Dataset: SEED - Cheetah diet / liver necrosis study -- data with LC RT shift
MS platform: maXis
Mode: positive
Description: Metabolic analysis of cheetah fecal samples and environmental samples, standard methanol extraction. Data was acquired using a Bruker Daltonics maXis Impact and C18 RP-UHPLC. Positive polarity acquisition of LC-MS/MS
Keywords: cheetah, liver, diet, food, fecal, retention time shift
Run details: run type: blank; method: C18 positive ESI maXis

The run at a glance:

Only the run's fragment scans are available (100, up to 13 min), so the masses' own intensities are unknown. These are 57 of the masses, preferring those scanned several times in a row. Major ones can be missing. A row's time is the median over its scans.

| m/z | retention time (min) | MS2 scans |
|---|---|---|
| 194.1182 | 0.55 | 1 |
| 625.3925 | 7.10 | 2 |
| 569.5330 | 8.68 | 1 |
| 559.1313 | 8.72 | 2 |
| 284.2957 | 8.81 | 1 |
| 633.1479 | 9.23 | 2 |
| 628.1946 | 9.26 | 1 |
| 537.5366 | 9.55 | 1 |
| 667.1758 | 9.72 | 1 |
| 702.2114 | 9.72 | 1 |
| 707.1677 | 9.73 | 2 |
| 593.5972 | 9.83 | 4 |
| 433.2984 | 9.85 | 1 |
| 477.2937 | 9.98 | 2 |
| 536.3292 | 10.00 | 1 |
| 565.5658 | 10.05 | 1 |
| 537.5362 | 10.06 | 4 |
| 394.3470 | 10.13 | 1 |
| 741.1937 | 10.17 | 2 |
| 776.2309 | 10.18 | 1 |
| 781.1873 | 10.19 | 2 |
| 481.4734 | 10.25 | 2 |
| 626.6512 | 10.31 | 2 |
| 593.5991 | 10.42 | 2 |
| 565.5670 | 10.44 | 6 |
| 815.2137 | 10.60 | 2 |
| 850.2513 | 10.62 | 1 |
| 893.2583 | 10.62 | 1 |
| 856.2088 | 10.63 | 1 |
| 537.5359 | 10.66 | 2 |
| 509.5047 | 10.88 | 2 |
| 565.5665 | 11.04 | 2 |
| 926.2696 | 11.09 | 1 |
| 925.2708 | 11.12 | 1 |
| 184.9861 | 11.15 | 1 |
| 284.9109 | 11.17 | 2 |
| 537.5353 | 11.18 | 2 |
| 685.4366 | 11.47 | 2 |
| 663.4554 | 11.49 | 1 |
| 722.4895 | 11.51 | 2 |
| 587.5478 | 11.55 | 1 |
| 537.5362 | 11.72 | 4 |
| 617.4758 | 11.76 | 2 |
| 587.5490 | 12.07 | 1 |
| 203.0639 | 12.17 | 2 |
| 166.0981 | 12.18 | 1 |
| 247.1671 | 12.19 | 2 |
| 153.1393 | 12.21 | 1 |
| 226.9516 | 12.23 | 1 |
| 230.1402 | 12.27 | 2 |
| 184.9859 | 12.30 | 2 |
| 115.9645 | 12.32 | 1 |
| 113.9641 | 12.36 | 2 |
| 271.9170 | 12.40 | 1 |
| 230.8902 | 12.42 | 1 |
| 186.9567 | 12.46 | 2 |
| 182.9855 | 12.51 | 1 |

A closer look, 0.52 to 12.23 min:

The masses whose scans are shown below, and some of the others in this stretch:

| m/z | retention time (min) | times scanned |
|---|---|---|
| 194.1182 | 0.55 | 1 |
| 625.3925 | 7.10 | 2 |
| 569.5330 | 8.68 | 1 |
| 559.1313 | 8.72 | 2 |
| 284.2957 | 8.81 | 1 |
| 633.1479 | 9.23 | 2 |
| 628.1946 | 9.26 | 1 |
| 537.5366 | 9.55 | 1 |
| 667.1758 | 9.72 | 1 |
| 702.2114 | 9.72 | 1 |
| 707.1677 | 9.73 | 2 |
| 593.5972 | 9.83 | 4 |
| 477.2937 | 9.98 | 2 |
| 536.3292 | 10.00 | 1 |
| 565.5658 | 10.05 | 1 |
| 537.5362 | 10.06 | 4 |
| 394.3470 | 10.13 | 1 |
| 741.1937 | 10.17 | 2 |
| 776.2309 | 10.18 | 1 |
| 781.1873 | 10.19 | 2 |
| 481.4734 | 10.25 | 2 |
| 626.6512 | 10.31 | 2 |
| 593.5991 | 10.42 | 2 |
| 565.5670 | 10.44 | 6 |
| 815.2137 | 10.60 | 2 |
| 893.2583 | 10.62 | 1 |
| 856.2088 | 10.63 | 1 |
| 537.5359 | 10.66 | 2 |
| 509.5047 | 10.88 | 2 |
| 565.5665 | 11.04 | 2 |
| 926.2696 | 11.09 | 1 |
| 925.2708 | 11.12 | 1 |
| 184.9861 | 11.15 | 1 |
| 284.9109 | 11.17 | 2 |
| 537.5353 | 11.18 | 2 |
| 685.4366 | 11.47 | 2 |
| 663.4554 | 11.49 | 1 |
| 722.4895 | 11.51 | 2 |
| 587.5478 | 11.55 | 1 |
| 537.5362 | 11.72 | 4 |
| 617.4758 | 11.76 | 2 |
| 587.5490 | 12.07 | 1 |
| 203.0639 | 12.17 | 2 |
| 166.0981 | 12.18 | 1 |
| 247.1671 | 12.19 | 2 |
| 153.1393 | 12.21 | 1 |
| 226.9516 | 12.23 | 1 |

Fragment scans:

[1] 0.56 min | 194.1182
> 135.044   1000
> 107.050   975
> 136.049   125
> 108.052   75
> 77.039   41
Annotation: The ion is C11H16NO2+. A better scan would help confirm this. (p = 0.94).
Annotated peaks: 135.044 C8H7O2+ (C3H9N lost); 107.050 C7H7O+ (C4H9NO lost); 77.039 C6H5+

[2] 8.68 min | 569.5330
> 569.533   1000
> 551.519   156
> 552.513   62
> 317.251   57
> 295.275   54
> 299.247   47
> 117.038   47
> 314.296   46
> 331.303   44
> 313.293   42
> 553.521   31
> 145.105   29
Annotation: Reads as inorganic or metal-containing ion. A better scan would help confirm this. (p = 0.78)

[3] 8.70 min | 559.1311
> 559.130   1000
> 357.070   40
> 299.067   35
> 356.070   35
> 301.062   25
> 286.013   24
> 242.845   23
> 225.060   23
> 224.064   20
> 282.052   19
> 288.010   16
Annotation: Reads as siloxane background ion. A better scan would help confirm this. (p = 0.93)

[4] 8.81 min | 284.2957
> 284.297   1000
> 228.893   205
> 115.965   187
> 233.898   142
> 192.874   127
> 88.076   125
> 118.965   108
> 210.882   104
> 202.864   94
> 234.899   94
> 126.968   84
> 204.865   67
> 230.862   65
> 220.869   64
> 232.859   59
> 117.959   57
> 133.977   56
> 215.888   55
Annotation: Reads as inorganic or metal-containing ion. (p = 0.80)

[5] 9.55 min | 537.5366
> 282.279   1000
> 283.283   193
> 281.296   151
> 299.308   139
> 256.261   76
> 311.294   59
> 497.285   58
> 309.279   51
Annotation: [M+H]+ of C34H68N2O2; a weak lead is N-[2-(hexadecanoylamino)ethyl]hexadecanamide, CCCCCCCCCCCCCCCC(=O)NCCNC(=O)CCCCCCCCCCCCCCC or something close to it. (p = 0.67).
Annotated peaks: 311.294 C20H39O2+; 309.279 C20H37O2+; 282.279 C18H36NO+; 281.296 C18H37N2+

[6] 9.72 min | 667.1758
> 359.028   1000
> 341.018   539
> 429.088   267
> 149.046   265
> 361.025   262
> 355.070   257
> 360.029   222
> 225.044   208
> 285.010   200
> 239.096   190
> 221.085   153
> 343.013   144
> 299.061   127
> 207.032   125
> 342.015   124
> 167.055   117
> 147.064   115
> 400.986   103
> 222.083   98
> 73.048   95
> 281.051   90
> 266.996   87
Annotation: Reads as siloxane background ion. (p = 0.95)

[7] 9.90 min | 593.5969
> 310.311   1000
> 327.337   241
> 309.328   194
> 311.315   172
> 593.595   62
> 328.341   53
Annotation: Ion formula probably C38H77N2O2+. This spectrum alone may not be enough to confirm it. (p = 0.70).
Annotated peaks: 593.595 C38H77N2O2+ (precursor); 327.337 C20H43N2O+; 310.311 C20H40NO+
Candidates for C38H76N2O2 [M+H]+, with the chance of each: CCCCCCCCCCCCCCCCCC(=O)NCCNC(=O)CCCCCCCCCCCCCCCCC: 45%; N-(2-aminoethyl)-N-octadecanoyloctadecanamide, CCCCCCCCCCCCCCCCCC(=O)N(CCN)C(=O)CCCCCCCCCCCCCCCCC: 3%; other: 52%

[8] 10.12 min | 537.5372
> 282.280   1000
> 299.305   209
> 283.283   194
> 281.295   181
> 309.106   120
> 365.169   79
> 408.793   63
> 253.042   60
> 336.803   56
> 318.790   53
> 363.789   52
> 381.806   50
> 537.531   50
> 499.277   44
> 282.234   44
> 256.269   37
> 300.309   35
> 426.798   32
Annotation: [M+H]+ of C34H68N2O2; a weak lead is N-[2-(hexadecanoylamino)ethyl]hexadecanamide, CCCCCCCCCCCCCCCC(=O)NCCNC(=O)CCCCCCCCCCCCCCC or something close to it. A better scan would help confirm this. (p = 0.52).
Annotated peaks: 537.531 C34H69N2O2+ (precursor); 299.305 C18H39N2O+; 282.280 C18H36NO+; 281.295 C18H37N2+

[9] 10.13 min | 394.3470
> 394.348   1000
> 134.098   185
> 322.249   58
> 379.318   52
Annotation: The ion is C28H44N+. A better scan would help confirm this.

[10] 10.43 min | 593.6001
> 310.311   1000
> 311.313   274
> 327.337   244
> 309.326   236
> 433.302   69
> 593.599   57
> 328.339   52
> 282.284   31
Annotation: [M+H]+ of C38H76N2O2; probably CCCCCCCCCCCCCCCCCC(=O)NCCNC(=O)CCCCCCCCCCCCCCCCC or a near isomer. (p = 0.75).
Annotated peaks: 593.599 C38H77N2O2+ (precursor); 327.337 C20H43N2O+; 310.311 C20H40NO+; 309.326 C20H41N2+

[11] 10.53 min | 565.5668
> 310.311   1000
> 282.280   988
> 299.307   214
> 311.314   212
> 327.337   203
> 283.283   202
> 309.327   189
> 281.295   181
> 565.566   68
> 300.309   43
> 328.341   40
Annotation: [M+H]+ of C36H72N2O2; probably N-[2-(hexadecanoylamino)ethyl]octadecanamide, CCCCCCCCCCCCCCCCCC(=O)NCCNC(=O)CCCCCCCCCCCCCCC or a near isomer. (p = 0.73).
Annotated peaks: 565.566 C36H73N2O2+ (precursor); 327.337 C20H43N2O+; 310.311 C20H40NO+; 309.327 C20H41N2+; 299.307 C18H39N2O+; 282.280 C18H36NO+; 281.295 C18H37N2+

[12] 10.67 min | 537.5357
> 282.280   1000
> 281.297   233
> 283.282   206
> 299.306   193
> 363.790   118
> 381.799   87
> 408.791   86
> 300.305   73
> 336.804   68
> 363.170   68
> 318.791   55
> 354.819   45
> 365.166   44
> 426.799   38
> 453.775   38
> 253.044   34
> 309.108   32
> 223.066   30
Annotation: [M+H]+ of C34H68N2O2; a weak lead is N-[2-(hexadecanoylamino)ethyl]hexadecanamide, CCCCCCCCCCCCCCCC(=O)NCCNC(=O)CCCCCCCCCCCCCCC or something close to it. (p = 0.65).
Annotated peaks: 299.306 C18H39N2O+; 282.280 C18H36NO+

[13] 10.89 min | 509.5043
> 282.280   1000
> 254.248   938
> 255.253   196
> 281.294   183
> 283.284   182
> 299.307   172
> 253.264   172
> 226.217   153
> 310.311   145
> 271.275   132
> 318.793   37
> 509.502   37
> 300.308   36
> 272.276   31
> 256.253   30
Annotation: [M+H]+ of C32H64N2O2; a weak lead is N-[2-(tetradecanoylamino)ethyl]hexadecanamide, CCCCCCCCCCCCCCCC(=O)NCCNC(=O)CCCCCCCCCCCCC or something close to it. (p = 0.50).
Annotated peaks: 509.502 C32H65N2O2+ (precursor); 310.311 C20H40NO+; 299.307 C18H39N2O+; 282.280 C18H36NO+; 271.275 C16H35N2O+; 254.248 C16H32NO+; 253.264 C16H33N2+; 226.217 C14H28NO+

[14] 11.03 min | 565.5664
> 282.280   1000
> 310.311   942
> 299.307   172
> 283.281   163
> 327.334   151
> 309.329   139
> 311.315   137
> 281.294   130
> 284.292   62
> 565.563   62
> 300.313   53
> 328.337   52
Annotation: [M+H]+ of C36H72N2O2; probably N-[2-(hexadecanoylamino)ethyl]octadecanamide, CCCCCCCCCCCCCCCCCC(=O)NCCNC(=O)CCCCCCCCCCCCCCC or a near isomer. (p = 0.73).
Annotated peaks: 565.563 C36H73N2O2+ (precursor); 310.311 C20H40NO+; 299.307 C18H39N2O+; 282.280 C18H36NO+; 281.294 C18H37N2+

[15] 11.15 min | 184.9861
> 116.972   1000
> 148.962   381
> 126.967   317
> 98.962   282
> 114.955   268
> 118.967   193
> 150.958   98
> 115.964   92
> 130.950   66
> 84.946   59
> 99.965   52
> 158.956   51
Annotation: Reads as inorganic or metal-containing ion. (p = 0.80)

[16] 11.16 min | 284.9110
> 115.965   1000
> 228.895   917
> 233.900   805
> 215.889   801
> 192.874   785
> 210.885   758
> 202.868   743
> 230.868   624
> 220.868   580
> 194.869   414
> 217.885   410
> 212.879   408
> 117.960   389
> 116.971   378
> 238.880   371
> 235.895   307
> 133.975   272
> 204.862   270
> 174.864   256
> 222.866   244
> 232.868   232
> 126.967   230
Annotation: Reads as inorganic or metal-containing ion. (p = 0.80)

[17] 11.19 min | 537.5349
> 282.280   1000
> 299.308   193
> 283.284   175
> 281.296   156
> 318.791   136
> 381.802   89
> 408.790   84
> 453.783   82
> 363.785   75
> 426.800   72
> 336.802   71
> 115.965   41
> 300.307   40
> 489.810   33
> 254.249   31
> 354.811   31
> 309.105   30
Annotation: [M+H]+ of C34H68N2O2; a weak lead is N-[2-(hexadecanoylamino)ethyl]hexadecanamide, CCCCCCCCCCCCCCCC(=O)NCCNC(=O)CCCCCCCCCCCCCCC or something close to it. (p = 0.66).
Annotated peaks: 282.280 C18H36NO+; 281.296 C18H37N2+

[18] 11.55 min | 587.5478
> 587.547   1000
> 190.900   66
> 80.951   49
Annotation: The ion is C36H72N2NaO2+. This ion alone may not settle the call.

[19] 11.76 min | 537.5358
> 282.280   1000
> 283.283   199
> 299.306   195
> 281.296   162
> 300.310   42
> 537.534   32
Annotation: [M+H]+ of C34H68N2O2; a weak lead is N-[2-(hexadecanoylamino)ethyl]hexadecanamide, CCCCCCCCCCCCCCCC(=O)NCCNC(=O)CCCCCCCCCCCCCCC or something close to it. (p = 0.68). Class: Fatty Acyls.
Annotated peaks: 537.534 C34H69N2O2+ (precursor); 299.306 C18H39N2O+; 282.280 C18H36NO+; 281.296 C18H37N2+

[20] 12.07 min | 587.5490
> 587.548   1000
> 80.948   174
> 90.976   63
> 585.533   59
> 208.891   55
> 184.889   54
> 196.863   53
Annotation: Reads as inorganic or metal-containing ion. (p = 0.80)

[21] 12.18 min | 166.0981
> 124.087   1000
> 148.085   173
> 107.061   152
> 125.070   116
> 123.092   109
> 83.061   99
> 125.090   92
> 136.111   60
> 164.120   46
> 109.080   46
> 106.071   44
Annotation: C8H12N3O+; most likely C8H11N3O as [M+H]+. No structure assigned. A better scan would help confirm this. (p = 0.87).
Annotated peaks: 124.087 C6H10N3+ (C2H2O lost); 123.092 C7H11N2+ (HNCO lost); 107.061 C6H7N2+ (C2H5NO lost); 83.061 C4H7N2+ (C4H5NO lost)

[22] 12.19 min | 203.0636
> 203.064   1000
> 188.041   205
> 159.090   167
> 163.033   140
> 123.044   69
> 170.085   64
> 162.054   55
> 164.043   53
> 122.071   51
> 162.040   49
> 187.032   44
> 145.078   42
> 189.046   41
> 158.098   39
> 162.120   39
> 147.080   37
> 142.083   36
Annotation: The ion is C11H11N2S+. A better scan would help confirm this.

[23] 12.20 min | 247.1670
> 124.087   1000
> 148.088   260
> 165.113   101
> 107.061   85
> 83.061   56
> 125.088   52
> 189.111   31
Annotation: Ion formula probably C12H19N6+. (p = 0.74).
Annotated peaks: 165.113 C8H13N4+ (C4H6N2 lost); 148.088 C8H10N3+ (C4H9N3 lost); 124.087 C6H10N3+; 107.061 C6H7N2+; 83.061 C4H7N2+

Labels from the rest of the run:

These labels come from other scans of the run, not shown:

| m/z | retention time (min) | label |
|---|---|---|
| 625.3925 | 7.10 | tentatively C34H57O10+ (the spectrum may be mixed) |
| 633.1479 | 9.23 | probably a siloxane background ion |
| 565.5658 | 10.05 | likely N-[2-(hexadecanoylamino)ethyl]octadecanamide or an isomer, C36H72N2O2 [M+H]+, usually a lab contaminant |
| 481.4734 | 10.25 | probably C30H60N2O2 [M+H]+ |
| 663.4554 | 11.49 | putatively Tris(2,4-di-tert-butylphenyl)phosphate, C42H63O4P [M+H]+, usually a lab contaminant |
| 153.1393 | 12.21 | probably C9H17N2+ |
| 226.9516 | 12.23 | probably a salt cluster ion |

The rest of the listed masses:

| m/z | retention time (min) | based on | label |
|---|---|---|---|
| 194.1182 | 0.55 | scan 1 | probably C11H16NO2+ |
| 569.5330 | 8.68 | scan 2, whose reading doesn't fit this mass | not assigned |
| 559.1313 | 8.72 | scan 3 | probably a siloxane background ion |
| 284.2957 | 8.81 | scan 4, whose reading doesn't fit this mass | not assigned |
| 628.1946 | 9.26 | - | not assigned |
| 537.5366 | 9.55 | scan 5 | tentatively N-[2-(hexadecanoylamino)ethyl]hexadecanamide or an isomer, C34H68N2O2 [M+H]+, usually a lab contaminant |
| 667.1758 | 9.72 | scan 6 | probably a siloxane background ion |
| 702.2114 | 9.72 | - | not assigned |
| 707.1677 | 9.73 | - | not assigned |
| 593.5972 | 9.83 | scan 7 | tentatively C38H77N2O2+ |
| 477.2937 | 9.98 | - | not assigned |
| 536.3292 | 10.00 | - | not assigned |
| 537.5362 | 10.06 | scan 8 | tentatively N-[2-(hexadecanoylamino)ethyl]hexadecanamide or an isomer, C34H68N2O2 [M+H]+, usually a lab contaminant |
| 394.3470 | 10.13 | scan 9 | probably C28H44N+ |
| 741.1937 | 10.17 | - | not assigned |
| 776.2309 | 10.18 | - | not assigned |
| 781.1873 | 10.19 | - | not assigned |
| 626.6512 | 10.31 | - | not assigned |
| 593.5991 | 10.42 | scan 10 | likely CCCCCCCCCCCCCCCCCC(=O)NCCNC(=O)CCCCCCCCCCCCCCCCC or an isomer, C38H76N2O2 [M+H]+, usually a lab contaminant |
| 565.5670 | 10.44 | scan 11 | likely N-[2-(hexadecanoylamino)ethyl]octadecanamide or an isomer, C36H72N2O2 [M+H]+, usually a lab contaminant |
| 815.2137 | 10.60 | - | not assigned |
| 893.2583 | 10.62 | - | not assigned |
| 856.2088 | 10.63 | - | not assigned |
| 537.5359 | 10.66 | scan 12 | tentatively N-[2-(hexadecanoylamino)ethyl]hexadecanamide or an isomer, C34H68N2O2 [M+H]+, usually a lab contaminant |
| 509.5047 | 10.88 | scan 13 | tentatively N-[2-(tetradecanoylamino)ethyl]hexadecanamide or an isomer, C32H64N2O2 [M+H]+, usually a lab contaminant |
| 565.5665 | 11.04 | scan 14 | likely N-[2-(hexadecanoylamino)ethyl]octadecanamide or an isomer, C36H72N2O2 [M+H]+, usually a lab contaminant |
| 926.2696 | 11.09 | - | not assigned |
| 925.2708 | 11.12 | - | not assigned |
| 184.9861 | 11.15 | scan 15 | probably an inorganic or metal-containing ion |
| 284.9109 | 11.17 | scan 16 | probably an inorganic or metal-containing ion |
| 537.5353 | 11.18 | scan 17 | tentatively N-[2-(hexadecanoylamino)ethyl]hexadecanamide or an isomer, C34H68N2O2 [M+H]+, usually a lab contaminant |
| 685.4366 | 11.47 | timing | probably [M+Na]+ of the molecule that gives 663.4554 (putatively Tris(2,4-di-tert-butylphenyl)phosphate), usually a lab contaminant |
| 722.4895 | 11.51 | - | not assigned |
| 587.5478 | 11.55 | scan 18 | probably C36H72N2NaO2+ |
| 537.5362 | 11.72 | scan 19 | tentatively N-[2-(hexadecanoylamino)ethyl]hexadecanamide or an isomer, C34H68N2O2 [M+H]+, usually a lab contaminant |
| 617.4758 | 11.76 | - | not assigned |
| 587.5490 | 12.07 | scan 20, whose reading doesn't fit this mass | not assigned |
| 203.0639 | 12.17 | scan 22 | probably C11H11N2S+ |
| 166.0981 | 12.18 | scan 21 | probably C8H11N3O [M+H]+ |
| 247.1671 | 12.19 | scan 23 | tentatively C12H19N6+ |

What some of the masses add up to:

- At 11.49 min, 2 masses probably come from one molecule, putatively Tris(2,4-di-tert-butylphenyl)phosphate (C42H63O4P), usually a lab contaminant: 663.4554 [M+H]+ and 685.4366 [M+Na]+.